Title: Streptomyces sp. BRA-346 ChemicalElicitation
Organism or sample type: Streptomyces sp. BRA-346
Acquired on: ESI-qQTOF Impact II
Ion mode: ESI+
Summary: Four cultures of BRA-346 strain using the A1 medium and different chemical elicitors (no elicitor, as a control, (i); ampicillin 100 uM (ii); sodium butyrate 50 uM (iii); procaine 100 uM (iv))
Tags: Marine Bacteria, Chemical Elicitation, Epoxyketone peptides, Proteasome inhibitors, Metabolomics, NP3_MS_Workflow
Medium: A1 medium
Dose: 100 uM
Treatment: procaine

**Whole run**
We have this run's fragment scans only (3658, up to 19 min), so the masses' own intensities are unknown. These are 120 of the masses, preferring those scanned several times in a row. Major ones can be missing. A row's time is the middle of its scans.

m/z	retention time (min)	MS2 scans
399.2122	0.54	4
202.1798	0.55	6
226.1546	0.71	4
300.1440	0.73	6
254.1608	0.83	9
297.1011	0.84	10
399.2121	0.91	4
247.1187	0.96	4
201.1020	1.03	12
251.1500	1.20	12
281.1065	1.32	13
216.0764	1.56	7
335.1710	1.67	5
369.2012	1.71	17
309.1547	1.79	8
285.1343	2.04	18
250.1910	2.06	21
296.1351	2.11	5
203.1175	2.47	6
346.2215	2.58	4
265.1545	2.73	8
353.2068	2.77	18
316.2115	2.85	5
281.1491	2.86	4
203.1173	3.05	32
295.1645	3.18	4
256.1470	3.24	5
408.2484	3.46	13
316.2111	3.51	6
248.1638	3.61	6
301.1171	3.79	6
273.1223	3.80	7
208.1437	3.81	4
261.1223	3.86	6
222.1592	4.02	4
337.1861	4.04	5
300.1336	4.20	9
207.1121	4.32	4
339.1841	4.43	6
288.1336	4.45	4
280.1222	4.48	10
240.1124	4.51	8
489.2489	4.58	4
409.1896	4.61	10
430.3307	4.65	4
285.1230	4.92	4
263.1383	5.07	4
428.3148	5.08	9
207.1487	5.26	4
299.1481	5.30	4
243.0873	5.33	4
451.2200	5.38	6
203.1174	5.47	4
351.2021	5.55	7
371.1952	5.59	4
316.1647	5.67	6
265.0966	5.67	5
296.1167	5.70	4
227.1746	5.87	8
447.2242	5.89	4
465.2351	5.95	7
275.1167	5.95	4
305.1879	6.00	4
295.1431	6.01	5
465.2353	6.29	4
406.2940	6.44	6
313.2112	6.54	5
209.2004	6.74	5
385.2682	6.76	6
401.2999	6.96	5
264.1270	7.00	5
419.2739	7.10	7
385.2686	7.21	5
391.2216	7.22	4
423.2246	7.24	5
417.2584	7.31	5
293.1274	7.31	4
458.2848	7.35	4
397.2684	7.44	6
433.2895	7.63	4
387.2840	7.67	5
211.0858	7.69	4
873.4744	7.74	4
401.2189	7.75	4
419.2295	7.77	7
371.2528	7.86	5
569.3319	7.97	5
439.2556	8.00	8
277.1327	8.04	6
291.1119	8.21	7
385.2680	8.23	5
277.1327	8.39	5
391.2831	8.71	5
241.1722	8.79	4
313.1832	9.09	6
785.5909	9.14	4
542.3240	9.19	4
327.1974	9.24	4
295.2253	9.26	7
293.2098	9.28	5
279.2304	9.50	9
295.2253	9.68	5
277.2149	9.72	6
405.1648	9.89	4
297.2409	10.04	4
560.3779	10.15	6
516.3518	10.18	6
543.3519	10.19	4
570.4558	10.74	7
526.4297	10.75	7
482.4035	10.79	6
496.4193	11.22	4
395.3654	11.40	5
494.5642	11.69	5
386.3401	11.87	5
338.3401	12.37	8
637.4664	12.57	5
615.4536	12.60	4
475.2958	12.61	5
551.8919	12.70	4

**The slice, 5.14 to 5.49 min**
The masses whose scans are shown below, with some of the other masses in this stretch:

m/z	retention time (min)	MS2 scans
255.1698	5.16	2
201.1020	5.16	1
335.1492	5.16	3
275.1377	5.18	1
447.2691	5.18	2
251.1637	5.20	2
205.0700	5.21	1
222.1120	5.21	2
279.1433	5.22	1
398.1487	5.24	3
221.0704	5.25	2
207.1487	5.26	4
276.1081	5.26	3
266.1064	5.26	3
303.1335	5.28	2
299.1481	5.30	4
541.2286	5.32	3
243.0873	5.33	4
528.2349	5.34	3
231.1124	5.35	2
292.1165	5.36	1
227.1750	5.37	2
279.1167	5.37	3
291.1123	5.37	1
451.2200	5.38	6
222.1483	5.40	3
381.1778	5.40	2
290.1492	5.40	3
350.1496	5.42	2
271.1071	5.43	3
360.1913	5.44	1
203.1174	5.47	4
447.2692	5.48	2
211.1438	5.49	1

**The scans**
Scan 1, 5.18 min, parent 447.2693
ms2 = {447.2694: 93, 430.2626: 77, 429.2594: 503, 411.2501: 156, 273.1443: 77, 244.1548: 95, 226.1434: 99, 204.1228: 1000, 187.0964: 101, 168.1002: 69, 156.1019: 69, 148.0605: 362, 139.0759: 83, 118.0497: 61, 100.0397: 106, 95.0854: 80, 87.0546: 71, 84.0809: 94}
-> Losses from the precursor: H2O to 429.2594, 2 H2O to 411.2501. Formula candidates: C21H39N2O8+ 0.61. If right, neutral C21H38N2O8, [M+H]+. Under C21H39N2O8+: fragments: 429.2594 C21H37N2O7+, 411.2501 C21H35N2O6+, 273.1443 C12H21N2O5+, 244.1548 C12H22NO4+, 226.1434 C12H20NO3+, 204.1228 C9H18NO4+, 187.0964 C9H15O4+, 168.1002 C9H14NO2+, 156.1019 C8H14NO2+, 148.0605 C5H10NO4+, 139.0759 C8H11O2+, 118.0497 C4H8NO3+, 100.0397 C4H6NO2+, 95.0854 C7H11+, 87.0546 C3H7N2O+, 84.0809 C5H10N+. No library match.

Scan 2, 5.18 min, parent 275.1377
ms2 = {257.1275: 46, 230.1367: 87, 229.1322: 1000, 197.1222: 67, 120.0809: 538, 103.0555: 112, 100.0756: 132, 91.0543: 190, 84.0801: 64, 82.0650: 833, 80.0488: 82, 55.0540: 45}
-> Ion C15H19N2O3+, likely [M+H]+ of C15H18N2O3; structure open. Confidence 0.95.
Peak assignments: 55.0540 = C4H7+; 80.0488 = C5H6N+; 82.0650 = C5H8N+; 84.0801 = C5H10N+; 91.0543 = C7H7+; 100.0756 = C5H10NO+; 120.0809 = C8H10N+; 229.1322 = C14H17N2O+ loss of CH2O2; 257.1275 = C15H17N2O2+ loss of H2O

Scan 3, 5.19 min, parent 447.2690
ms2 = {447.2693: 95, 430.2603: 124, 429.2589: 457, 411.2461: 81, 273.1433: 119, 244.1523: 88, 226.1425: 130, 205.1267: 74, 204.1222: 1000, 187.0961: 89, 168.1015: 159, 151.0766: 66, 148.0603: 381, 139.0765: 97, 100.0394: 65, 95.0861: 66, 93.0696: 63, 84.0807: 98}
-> Losses from the precursor: H2O to 429.2589. Low-mass fragments fit 100.0394 C4H6NO2+, 95.0861 C7H11+, 93.0696 C7H9+, 84.0807 C5H10N+. No confident formula. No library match.

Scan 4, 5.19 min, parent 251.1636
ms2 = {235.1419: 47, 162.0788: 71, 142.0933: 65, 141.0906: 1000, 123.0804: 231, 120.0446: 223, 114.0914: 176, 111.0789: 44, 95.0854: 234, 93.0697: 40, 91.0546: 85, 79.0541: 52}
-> Ion C15H23O3+, likely [M+H]+ of C15H22O3; structure open. Confidence 0.76.
Peak assignments: 79.0541 = C6H7+; 91.0546 = C7H7+; 93.0697 = C7H9+; 95.0854 = C7H11+; 111.0789 = C7H11O+; 123.0804 = C8H11O+; 141.0906 = C8H13O2+

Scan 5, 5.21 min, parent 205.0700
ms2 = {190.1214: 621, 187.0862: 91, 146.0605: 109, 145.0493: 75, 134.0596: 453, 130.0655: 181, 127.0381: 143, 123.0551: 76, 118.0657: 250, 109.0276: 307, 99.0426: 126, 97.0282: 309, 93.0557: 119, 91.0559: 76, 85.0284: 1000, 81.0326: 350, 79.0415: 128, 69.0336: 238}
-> Best ion formula, uncertain: C8H13O6+. Confidence 0.55.
Peak assignments: 69.0336 = C4H5O+; 81.0326 = C5H5O+; 85.0284 = C4H5O2+; 97.0282 = C5H5O2+; 99.0426 = C5H7O2+; 109.0276 = C6H5O2+; 127.0381 = C6H7O3+ loss of C2H6O3; 145.0493 = C6H9O4+ loss of C2H4O2

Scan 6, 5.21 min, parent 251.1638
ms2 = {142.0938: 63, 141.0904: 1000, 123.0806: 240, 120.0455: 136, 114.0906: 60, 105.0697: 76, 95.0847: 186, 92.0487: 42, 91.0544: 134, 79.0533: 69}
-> Ion C15H23O3+, likely [M+H]+ of C15H22O3; structure open. Confidence 0.76.
Peak assignments: 79.0533 = C6H7+; 91.0544 = C7H7+; 95.0847 = C7H11+; 105.0697 = C8H9+; 123.0806 = C8H11O+; 141.0904 = C8H13O2+

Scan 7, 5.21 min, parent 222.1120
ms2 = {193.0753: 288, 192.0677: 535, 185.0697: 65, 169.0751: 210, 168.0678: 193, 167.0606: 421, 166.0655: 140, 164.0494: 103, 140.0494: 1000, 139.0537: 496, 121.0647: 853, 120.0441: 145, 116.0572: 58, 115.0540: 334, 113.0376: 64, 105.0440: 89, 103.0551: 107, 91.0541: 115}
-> Best ion formula, uncertain: C12H16NO3+. The call may need more than this one scan. Confidence 0.82.
Candidates for C12H15NO3 [M+H]+, with the chance of each: N,O-Diacetyltyramine, CC(=O)NCCc1ccc(OC(C)=O)cc1 0.31; none of these 0.69
Peak assignments: 91.0541 = C7H7+; 103.0551 = C8H7+; 113.0376 = C9H5+; 115.0540 = C9H7+; 120.0441 = C7H6NO+; 121.0647 = C8H9O+; 139.0537 = C11H7+; 140.0494 = C10H6N+

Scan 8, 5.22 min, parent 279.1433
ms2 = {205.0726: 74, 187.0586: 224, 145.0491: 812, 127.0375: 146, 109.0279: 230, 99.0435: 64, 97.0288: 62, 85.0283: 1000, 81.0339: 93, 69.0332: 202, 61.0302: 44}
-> Ion C12H23O7+, likely [M+H]+ of C12H22O7; structure open. Confidence 0.94.
Peak assignments: 69.0332 = C4H5O+; 81.0339 = C5H5O+; 85.0283 = C4H5O2+; 97.0288 = C5H5O2+; 99.0435 = C5H7O2+; 109.0279 = C6H5O2+; 127.0375 = C6H7O3+; 145.0491 = C6H9O4+

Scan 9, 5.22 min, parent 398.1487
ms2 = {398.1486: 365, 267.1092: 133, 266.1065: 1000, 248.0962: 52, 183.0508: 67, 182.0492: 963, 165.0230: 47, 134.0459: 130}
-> Tentatively 2-Methylthioribosyl-trans-zeatin, CSc1nc(NCC=C(C)CO)c2ncn(C3OC(CO)C(O)C3O)c2n1 (C16H23N5O5S, [M+H]+). Confidence 0.69.
Candidates for C16H23N5O5S [M+H]+, with the chance of each: 2-Methylthioribosyl-trans-zeatin, CSc1nc(NCC=C(C)CO)c2ncn(C3OC(CO)C(O)C3O)c2n1 0.69; none of these 0.31
Peak assignments: 134.0459 = C5H4N5+; 165.0230 = C6H5N4S+; 182.0492 = C6H8N5S+; 266.1065 = C11H16N5OS+; 398.1486 = precursor

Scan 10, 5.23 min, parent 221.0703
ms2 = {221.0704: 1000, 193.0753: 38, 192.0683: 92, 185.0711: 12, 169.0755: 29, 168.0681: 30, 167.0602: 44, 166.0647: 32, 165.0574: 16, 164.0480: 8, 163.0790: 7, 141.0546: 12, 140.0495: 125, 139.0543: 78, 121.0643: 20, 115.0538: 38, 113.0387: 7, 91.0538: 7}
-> Ion C14H9N2O+, likely [M+H]+ of C14H8N2O; structure open. Confidence 0.88.
Candidates for C14H8N2O [M+H]+, with the chance of each: O=c1ccn2c3ccccc3c3ccnc1c32 0.18; Canthin-6-one, O=c1ccc2nccc3c4ccccc4n1c23 0.11; none of these 0.71
Peak assignments: 113.0387 = C9H5+; 139.0543 = C11H7+ loss of C3H2N2O; 140.0495 = C10H6N+ loss of C4H3NO; 165.0574 = C12H7N+•; 166.0647 = C12H8N+ loss of C2HNO; 167.0602 = C11H7N2+ loss of C3H2O; 168.0681 = C11H8N2+•; 192.0683 = C13H8N2+•; 193.0753 = C13H9N2+ loss of CO; 221.0704 = precursor

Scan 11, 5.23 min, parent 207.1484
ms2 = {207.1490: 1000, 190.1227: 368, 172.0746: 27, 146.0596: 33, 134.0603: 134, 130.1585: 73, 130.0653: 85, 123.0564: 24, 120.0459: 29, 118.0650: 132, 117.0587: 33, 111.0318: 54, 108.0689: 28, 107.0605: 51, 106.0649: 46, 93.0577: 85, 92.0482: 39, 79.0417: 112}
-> Ion C12H19N2O+, likely [M+H]+ of C12H18N2O; structure open. Confidence 0.92.
Candidates for C12H18N2O [M+H]+, with the chance of each: 2-hexylpyridine-3-carboxamide, CCCCCCc1ncccc1C(N)=O 0.32; 4-hexylpyridine-3-carboxamide, CCCCCCc1ccncc1C(N)=O 0.27; none of these 0.41
Peak assignments: 79.0417 = C5H5N+•; 92.0482 = C6H6N+; 93.0577 = C6H7N+•; 106.0649 = C7H8N+; 107.0605 = C6H7N2+; 118.0650 = C8H8N+ loss of C4H11NO; 130.0653 = C9H8N+; 134.0603 = C8H8NO+ loss of C4H11N; 190.1227 = C12H16NO+ loss of NH3; 207.1490 = precursor

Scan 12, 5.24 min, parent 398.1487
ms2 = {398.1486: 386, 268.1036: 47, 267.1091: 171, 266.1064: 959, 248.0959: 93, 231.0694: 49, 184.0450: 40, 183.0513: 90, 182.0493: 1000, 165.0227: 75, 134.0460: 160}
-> Tentatively 2-Methylthioribosyl-trans-zeatin, CSc1nc(NCC=C(C)CO)c2ncn(C3OC(CO)C(O)C3O)c2n1 (C16H23N5O5S, [M+H]+). Confidence 0.68.
Candidates for C16H23N5O5S [M+H]+, with the chance of each: 2-Methylthioribosyl-trans-zeatin, CSc1nc(NCC=C(C)CO)c2ncn(C3OC(CO)C(O)C3O)c2n1 0.68; none of these 0.32
Peak assignments: 134.0460 = C5H4N5+; 165.0227 = C6H5N4S+; 182.0493 = C6H8N5S+; 184.0450 = C5H6N5O3+; 266.1064 = C11H16N5OS+; 268.1036 = C10H14N5O4+; 398.1486 = precursor

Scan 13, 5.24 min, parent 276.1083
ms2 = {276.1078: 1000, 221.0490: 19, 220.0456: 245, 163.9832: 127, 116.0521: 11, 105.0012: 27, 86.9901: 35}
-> Losses from the precursor: C4H8 to 220.0456. Formula candidates: C12H22NO2S2+ 0.70; C11H18NO7+ 0.08. If right, neutral C12H21NO2S2, [M+H]+. Under C12H22NO2S2+: fragment formulas: 220.0456 C8H14NO2S2+, 163.9832 C4H6NO2S2+, 116.0521 C5H10NS+, 105.0012 C3H5O2S+, 86.9901 C3H3OS+. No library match.

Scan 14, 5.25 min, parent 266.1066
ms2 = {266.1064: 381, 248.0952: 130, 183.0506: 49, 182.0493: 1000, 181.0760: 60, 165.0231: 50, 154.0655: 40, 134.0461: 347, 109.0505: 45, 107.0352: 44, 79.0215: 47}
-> Likely CSc1nc(NCC=C(C)CO)c2[nH]cnc2n1 (C11H15N5OS, [M+H]+). Confidence 0.72. Likely class: Imidazopyrimidines.
Candidates for C11H15N5OS [M+H]+, with the chance of each: CSc1nc(NCC=C(C)CO)c2[nH]cnc2n1 0.72; none of these 0.28
Peak assignments: 79.0215 = C2H7OS+; 107.0352 = C4H3N4+; 109.0505 = C4H5N4+; 134.0461 = C5H4N5+; 165.0231 = C6H5N4S+ (piece *c1nc(SC)nc2nc[nH]c12); 182.0493 = C6H8N5S+ (piece *Nc1nc(SC)nc2nc[nH]c12); 248.0952 = C11H14N5S+ loss of H2O; 266.1064 = precursor

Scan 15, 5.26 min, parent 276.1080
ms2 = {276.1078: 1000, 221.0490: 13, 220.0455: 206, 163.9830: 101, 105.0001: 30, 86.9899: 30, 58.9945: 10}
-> Losses from the precursor: C4H8 to 220.0455. Formula candidates: C12H22NO2S2+ 0.69; C11H18NO7+ 0.16. If right, neutral C12H21NO2S2, [M+H]+. Under C12H22NO2S2+: assigned product ions: 220.0455 C8H14NO2S2+, 163.9830 C4H6NO2S2+, 105.0001 C3H5O2S+, 86.9899 C3H3OS+, 58.9945 C2H3S+. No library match.

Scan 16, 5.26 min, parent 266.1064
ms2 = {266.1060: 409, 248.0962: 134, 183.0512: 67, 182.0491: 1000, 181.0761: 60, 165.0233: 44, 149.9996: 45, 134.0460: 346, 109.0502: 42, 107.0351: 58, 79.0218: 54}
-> Likely CSc1nc(NCC=C(C)CO)c2[nH]cnc2n1 (C11H15N5OS, [M+H]+). Confidence 0.72.
Candidates for C11H15N5OS [M+H]+, with the chance of each: CSc1nc(NCC=C(C)CO)c2[nH]cnc2n1 0.72; none of these 0.28
Peak assignments: 79.0218 = C2H7OS+; 107.0351 = C4H3N4+; 109.0502 = C4H5N4+; 134.0460 = C5H4N5+; 149.9996 = C7H4NOS+; 165.0233 = C6H5N4S+ (piece *c1nc(SC)nc2nc[nH]c12); 182.0491 = C6H8N5S+ (piece *Nc1nc(SC)nc2nc[nH]c12); 248.0962 = C11H14N5S+ loss of H2O; 266.1060 = precursor

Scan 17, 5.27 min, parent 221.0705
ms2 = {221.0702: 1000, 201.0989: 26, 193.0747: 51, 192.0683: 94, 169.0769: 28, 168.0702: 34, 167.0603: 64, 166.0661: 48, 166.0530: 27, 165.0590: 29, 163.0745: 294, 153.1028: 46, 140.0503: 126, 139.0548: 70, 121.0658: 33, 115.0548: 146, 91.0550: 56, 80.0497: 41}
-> The ion is C14H9N2O+.

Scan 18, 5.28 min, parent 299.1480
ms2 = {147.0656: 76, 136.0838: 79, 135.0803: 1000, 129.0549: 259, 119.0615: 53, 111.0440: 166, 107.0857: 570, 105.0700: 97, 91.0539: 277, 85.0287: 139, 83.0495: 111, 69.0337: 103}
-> Ion C15H23O6+, likely [M+H]+ of C15H22O6; structure open. Confidence 0.96.
Candidates for C15H22O6 [M+H]+, with the chance of each: Cc1ccc(C2OCC(O)C(C(O)C(O)CO)O2)cc1C 0.17; Cc1ccc(C2OC(CO)C(O)C(C(O)CO)O2)cc1C 0.08; Cc1ccc(C2OCC(O)C(C(O)C(O)CO)O2)c(C)c1 0.06; none of these 0.69
Peak assignments: 69.0337 = C4H5O+; 83.0495 = C5H7O+; 85.0287 = C4H5O2+; 91.0539 = C7H7+; 105.0700 = C8H9+; 107.0857 = C8H11+; 111.0440 = C6H7O2+; 129.0549 = C6H9O3+; 135.0803 = C9H11O+; 147.0656 = C6H11O4+

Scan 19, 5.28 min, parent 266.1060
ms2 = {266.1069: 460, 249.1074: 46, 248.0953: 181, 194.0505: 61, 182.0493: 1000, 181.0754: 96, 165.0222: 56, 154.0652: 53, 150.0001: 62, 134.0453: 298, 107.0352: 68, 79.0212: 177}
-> Tentatively CSc1nc(NCC=C(C)CO)c2[nH]cnc2n1 (C11H15N5OS, [M+H]+). Confidence 0.70. Likely class: Imidazopyrimidines.
Candidates for C11H15N5OS [M+H]+, with the chance of each: CSc1nc(NCC=C(C)CO)c2[nH]cnc2n1 0.70; none of these 0.30
Peak assignments: 79.0212 = C2H7OS+; 107.0352 = C4H3N4+; 134.0453 = C5H4N5+; 150.0001 = C7H4NOS+; 165.0222 = C6H5N4S+; 182.0493 = C6H8N5S+ loss of C5H8O; 248.0953 = C11H14N5S+ loss of H2O; 266.1069 = precursor

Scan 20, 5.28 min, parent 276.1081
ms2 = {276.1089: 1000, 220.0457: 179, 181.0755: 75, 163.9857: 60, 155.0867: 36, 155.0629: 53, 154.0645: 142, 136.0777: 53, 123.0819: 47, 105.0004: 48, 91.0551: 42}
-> Losses from the precursor: C4H8 to 220.0457. Low-mass fragments fit 91.0551 C7H7+. Possible markers: 91.0551 (benzyl or tropylium). No confident formula. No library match.

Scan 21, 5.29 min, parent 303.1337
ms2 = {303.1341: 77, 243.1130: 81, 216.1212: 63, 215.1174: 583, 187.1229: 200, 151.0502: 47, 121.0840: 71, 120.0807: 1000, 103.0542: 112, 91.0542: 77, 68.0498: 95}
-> Ion C16H19N2O4+, likely [M+H]+ of C16H18N2O4; structure open. Confidence 0.99. Likely class: Carboxylic acids and derivatives.
Peak assignments: 68.0498 = C4H6N+; 91.0542 = C7H7+; 103.0542 = C8H7+; 120.0807 = C8H10N+; 151.0502 = C7H7N2O2+; 187.1229 = C12H15N2+; 215.1174 = C13H15N2O+ loss of C3H4O3; 243.1130 = C14H15N2O2+ loss of C2H4O2; 303.1341 = precursor

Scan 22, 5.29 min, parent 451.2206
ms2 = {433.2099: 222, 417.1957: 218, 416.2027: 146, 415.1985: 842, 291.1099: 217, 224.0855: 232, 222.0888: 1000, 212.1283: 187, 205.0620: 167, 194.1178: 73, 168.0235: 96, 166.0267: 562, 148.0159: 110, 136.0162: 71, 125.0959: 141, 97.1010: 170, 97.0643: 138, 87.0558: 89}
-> Losses from the precursor: H2O to 433.2099, 2 H2O to 415.1985. Low-mass fragments fit 97.1010 C7H13+, 87.0558 C3H7N2O+. No confident formula. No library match.

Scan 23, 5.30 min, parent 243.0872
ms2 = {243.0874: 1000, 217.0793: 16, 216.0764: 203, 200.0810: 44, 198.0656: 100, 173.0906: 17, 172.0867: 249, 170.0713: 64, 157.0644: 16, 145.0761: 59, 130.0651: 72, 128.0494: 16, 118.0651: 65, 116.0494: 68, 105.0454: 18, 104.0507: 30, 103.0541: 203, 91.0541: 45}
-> lumichrome, C12H10N4O2, [M+H]+, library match (level 2). SMILES [nH]1c(=O)[nH]c(=O)c2nc3cc(C)c(C)cc3nc12.
Peak assignments: 91.0541 = C7H7+; 103.0541 = C8H7+; 116.0494 = C8H6N+; 118.0651 = C8H8N+; 130.0651 = C9H8N+; 145.0761 = C9H9N2+ loss of C3H2N2O2; 170.0713 = C10H8N3+ loss of C2H3NO2; 172.0867 = C10H10N3+ loss of C2HNO2; 198.0656 = C11H8N3O+ loss of CH3NO; 200.0810 = C11H10N3O+ loss of HNCO; 216.0764 = C11H10N3O2+ loss of HCN; 243.0874 = precursor

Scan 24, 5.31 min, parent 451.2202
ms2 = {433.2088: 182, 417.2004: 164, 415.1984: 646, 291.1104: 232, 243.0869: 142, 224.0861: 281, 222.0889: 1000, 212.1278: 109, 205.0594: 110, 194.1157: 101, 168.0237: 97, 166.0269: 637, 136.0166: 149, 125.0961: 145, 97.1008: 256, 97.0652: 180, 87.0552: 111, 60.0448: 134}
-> Losses from the precursor: H2O to 433.2088, 2 H2O to 415.1984. Low-mass fragments fit 97.1008 C7H13+, 97.0652 C6H9O+, 87.0552 C3H7N2O+, 60.0448 C2H6NO+. No confident formula. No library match.

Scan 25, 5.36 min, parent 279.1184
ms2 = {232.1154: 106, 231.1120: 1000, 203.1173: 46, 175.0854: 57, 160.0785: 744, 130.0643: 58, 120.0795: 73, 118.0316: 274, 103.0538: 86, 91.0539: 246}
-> Low-mass fragments fit 103.0538 C8H7+, 91.0539 C7H7+. Possible markers: 91.0539 (benzyl or tropylium). Formula candidates: C11H23N2O2S2+ 0.42. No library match.

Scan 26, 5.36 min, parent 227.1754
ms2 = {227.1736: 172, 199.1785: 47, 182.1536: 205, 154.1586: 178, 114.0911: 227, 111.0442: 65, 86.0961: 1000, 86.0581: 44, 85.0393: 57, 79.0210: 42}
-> Ion C12H23N2O2+, likely [M+H]+ of C12H22N2O2; structure open. Confidence 0.96.
Candidates for C12H22N2O2 [M+H]+, with the chance of each: Cyclo(L-leucyl-leucyl), CC(C)CC1NC(=O)C(CC(C)C)NC1=O 0.51; Cyclo-(Leu-Ile), CCC(C)C1N=C(O)C(CC(C)C)N=C1O 0.04; none of these 0.45
Peak assignments: 85.0393 = C3H5N2O+; 86.0961 = C5H12N+; 111.0442 = C6H7O2+; 114.0911 = C6H12NO+; 154.1586 = C10H20N+ loss of C2H3NO2; 182.1536 = C11H20NO+ loss of CH3NO; 199.1785 = C11H23N2O+ loss of CO; 227.1736 = precursor

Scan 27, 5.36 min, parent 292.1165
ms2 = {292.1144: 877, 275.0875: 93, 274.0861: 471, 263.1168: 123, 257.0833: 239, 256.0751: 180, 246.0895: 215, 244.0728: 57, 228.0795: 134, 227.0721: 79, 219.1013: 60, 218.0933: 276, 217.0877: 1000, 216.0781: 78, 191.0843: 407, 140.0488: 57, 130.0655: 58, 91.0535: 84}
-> Best ion formula, uncertain: C18H15N2O2+. The selected precursor is its M+1 isotope peak. Confidence 0.65.

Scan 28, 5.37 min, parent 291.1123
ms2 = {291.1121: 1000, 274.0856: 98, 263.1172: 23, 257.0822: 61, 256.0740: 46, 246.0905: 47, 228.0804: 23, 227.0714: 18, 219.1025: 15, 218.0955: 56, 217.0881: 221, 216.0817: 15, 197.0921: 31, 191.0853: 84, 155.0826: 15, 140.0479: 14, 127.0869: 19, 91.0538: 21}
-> Ion C18H15N2O2+, likely [M+H]+ of C18H14N2O2; structure open. Confidence 0.84.
Peak assignments: 91.0538 = C7H7+; 140.0479 = C10H6N+; 191.0853 = C15H11+; 216.0817 = C16H10N+ loss of C2H5NO2; 217.0881 = C16H11N+•; 218.0955 = C16H12N+ loss of C2H3NO2; 228.0804 = C17H10N+ loss of CH5NO2; 246.0905 = C17H12NO+ loss of CH3NO; 256.0740 = C18H10NO+ loss of H2O + NH3; 257.0822 = C18H11NO+•; 263.1172 = C17H15N2O+ loss of CO; 274.0856 = C18H12NO2+ loss of NH3; 291.1121 = precursor

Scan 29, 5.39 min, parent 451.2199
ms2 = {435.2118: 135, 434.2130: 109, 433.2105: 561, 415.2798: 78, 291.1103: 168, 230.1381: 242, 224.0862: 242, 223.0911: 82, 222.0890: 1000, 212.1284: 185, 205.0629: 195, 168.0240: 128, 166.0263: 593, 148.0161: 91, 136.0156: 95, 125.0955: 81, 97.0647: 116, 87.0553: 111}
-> Losses from the precursor: H2O to 433.2105. Low-mass fragments fit 87.0553 C3H7N2O+. No confident formula. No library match.

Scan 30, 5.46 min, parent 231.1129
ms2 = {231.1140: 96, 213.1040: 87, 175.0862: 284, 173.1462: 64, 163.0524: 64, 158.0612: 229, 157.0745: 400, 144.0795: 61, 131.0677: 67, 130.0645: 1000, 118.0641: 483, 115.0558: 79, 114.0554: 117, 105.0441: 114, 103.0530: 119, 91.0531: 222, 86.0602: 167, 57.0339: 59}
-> Best ion formula, uncertain: C13H15N2O2+. The call may need more than this one scan. Confidence 0.64.
Candidates for C13H14N2O2 [M+H]+, with the chance of each: N-[2-(1H-indol-3-yl)-2-oxoethyl]propanamide, CCC(=O)NCC(=O)c1c[nH]c2ccccc12 0.40; none of these 0.60
Peak assignments: 57.0339 = C3H5O+; 86.0602 = C4H8NO+; 91.0531 = C7H7+; 103.0530 = C8H7+; 105.0441 = C6H5N2+; 114.0554 = C5H8NO2+; 118.0641 = C8H8N+; 130.0645 = C9H8N+; 144.0795 = C10H10N+ loss of C3H5NO2; 157.0745 = C10H9N2+ loss of C3H6O2; 175.0862 = C10H11N2O+ loss of C3H4O; 231.1140 = precursor

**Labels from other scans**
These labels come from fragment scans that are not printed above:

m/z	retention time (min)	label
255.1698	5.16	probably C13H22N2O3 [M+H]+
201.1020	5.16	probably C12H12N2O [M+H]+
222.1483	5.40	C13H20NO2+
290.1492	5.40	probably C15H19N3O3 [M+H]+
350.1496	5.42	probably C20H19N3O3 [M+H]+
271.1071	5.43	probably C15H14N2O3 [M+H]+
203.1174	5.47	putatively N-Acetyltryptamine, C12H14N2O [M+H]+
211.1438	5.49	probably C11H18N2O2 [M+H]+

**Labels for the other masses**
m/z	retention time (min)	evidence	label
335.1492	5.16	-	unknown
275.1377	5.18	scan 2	probably C15H18N2O3 [M+H]+
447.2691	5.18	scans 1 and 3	unknown
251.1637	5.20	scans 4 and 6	probably C15H22O3 [M+H]+
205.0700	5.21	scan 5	tentatively C8H13O6+
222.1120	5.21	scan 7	tentatively C12H16NO3+
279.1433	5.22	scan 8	probably C12H22O7 [M+H]+
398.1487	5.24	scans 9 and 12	tentatively 2-Methylthioribosyl-trans-zeatin, C16H23N5O5S [M+H]+
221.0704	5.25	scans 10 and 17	probably C14H8N2O [M+H]+
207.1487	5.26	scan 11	probably C12H18N2O [M+H]+
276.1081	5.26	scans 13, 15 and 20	unknown
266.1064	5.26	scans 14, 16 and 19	likely CSc1nc(NCC=C(C)CO)c2[nH]cnc2n1, C11H15N5OS [M+H]+
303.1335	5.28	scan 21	probably C16H18N2O4 [M+H]+
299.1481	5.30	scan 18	probably C15H22O6 [M+H]+
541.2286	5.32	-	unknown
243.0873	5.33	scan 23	putatively lumichrome, C12H10N4O2 [M+H]+
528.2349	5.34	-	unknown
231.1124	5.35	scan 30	tentatively C13H15N2O2+
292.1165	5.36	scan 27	perhaps an isotope peak of C18H15N2O2+
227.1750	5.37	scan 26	probably C12H22N2O2 [M+H]+
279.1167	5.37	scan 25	unknown
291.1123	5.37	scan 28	probably C18H14N2O2 [M+H]+
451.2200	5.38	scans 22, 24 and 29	unknown
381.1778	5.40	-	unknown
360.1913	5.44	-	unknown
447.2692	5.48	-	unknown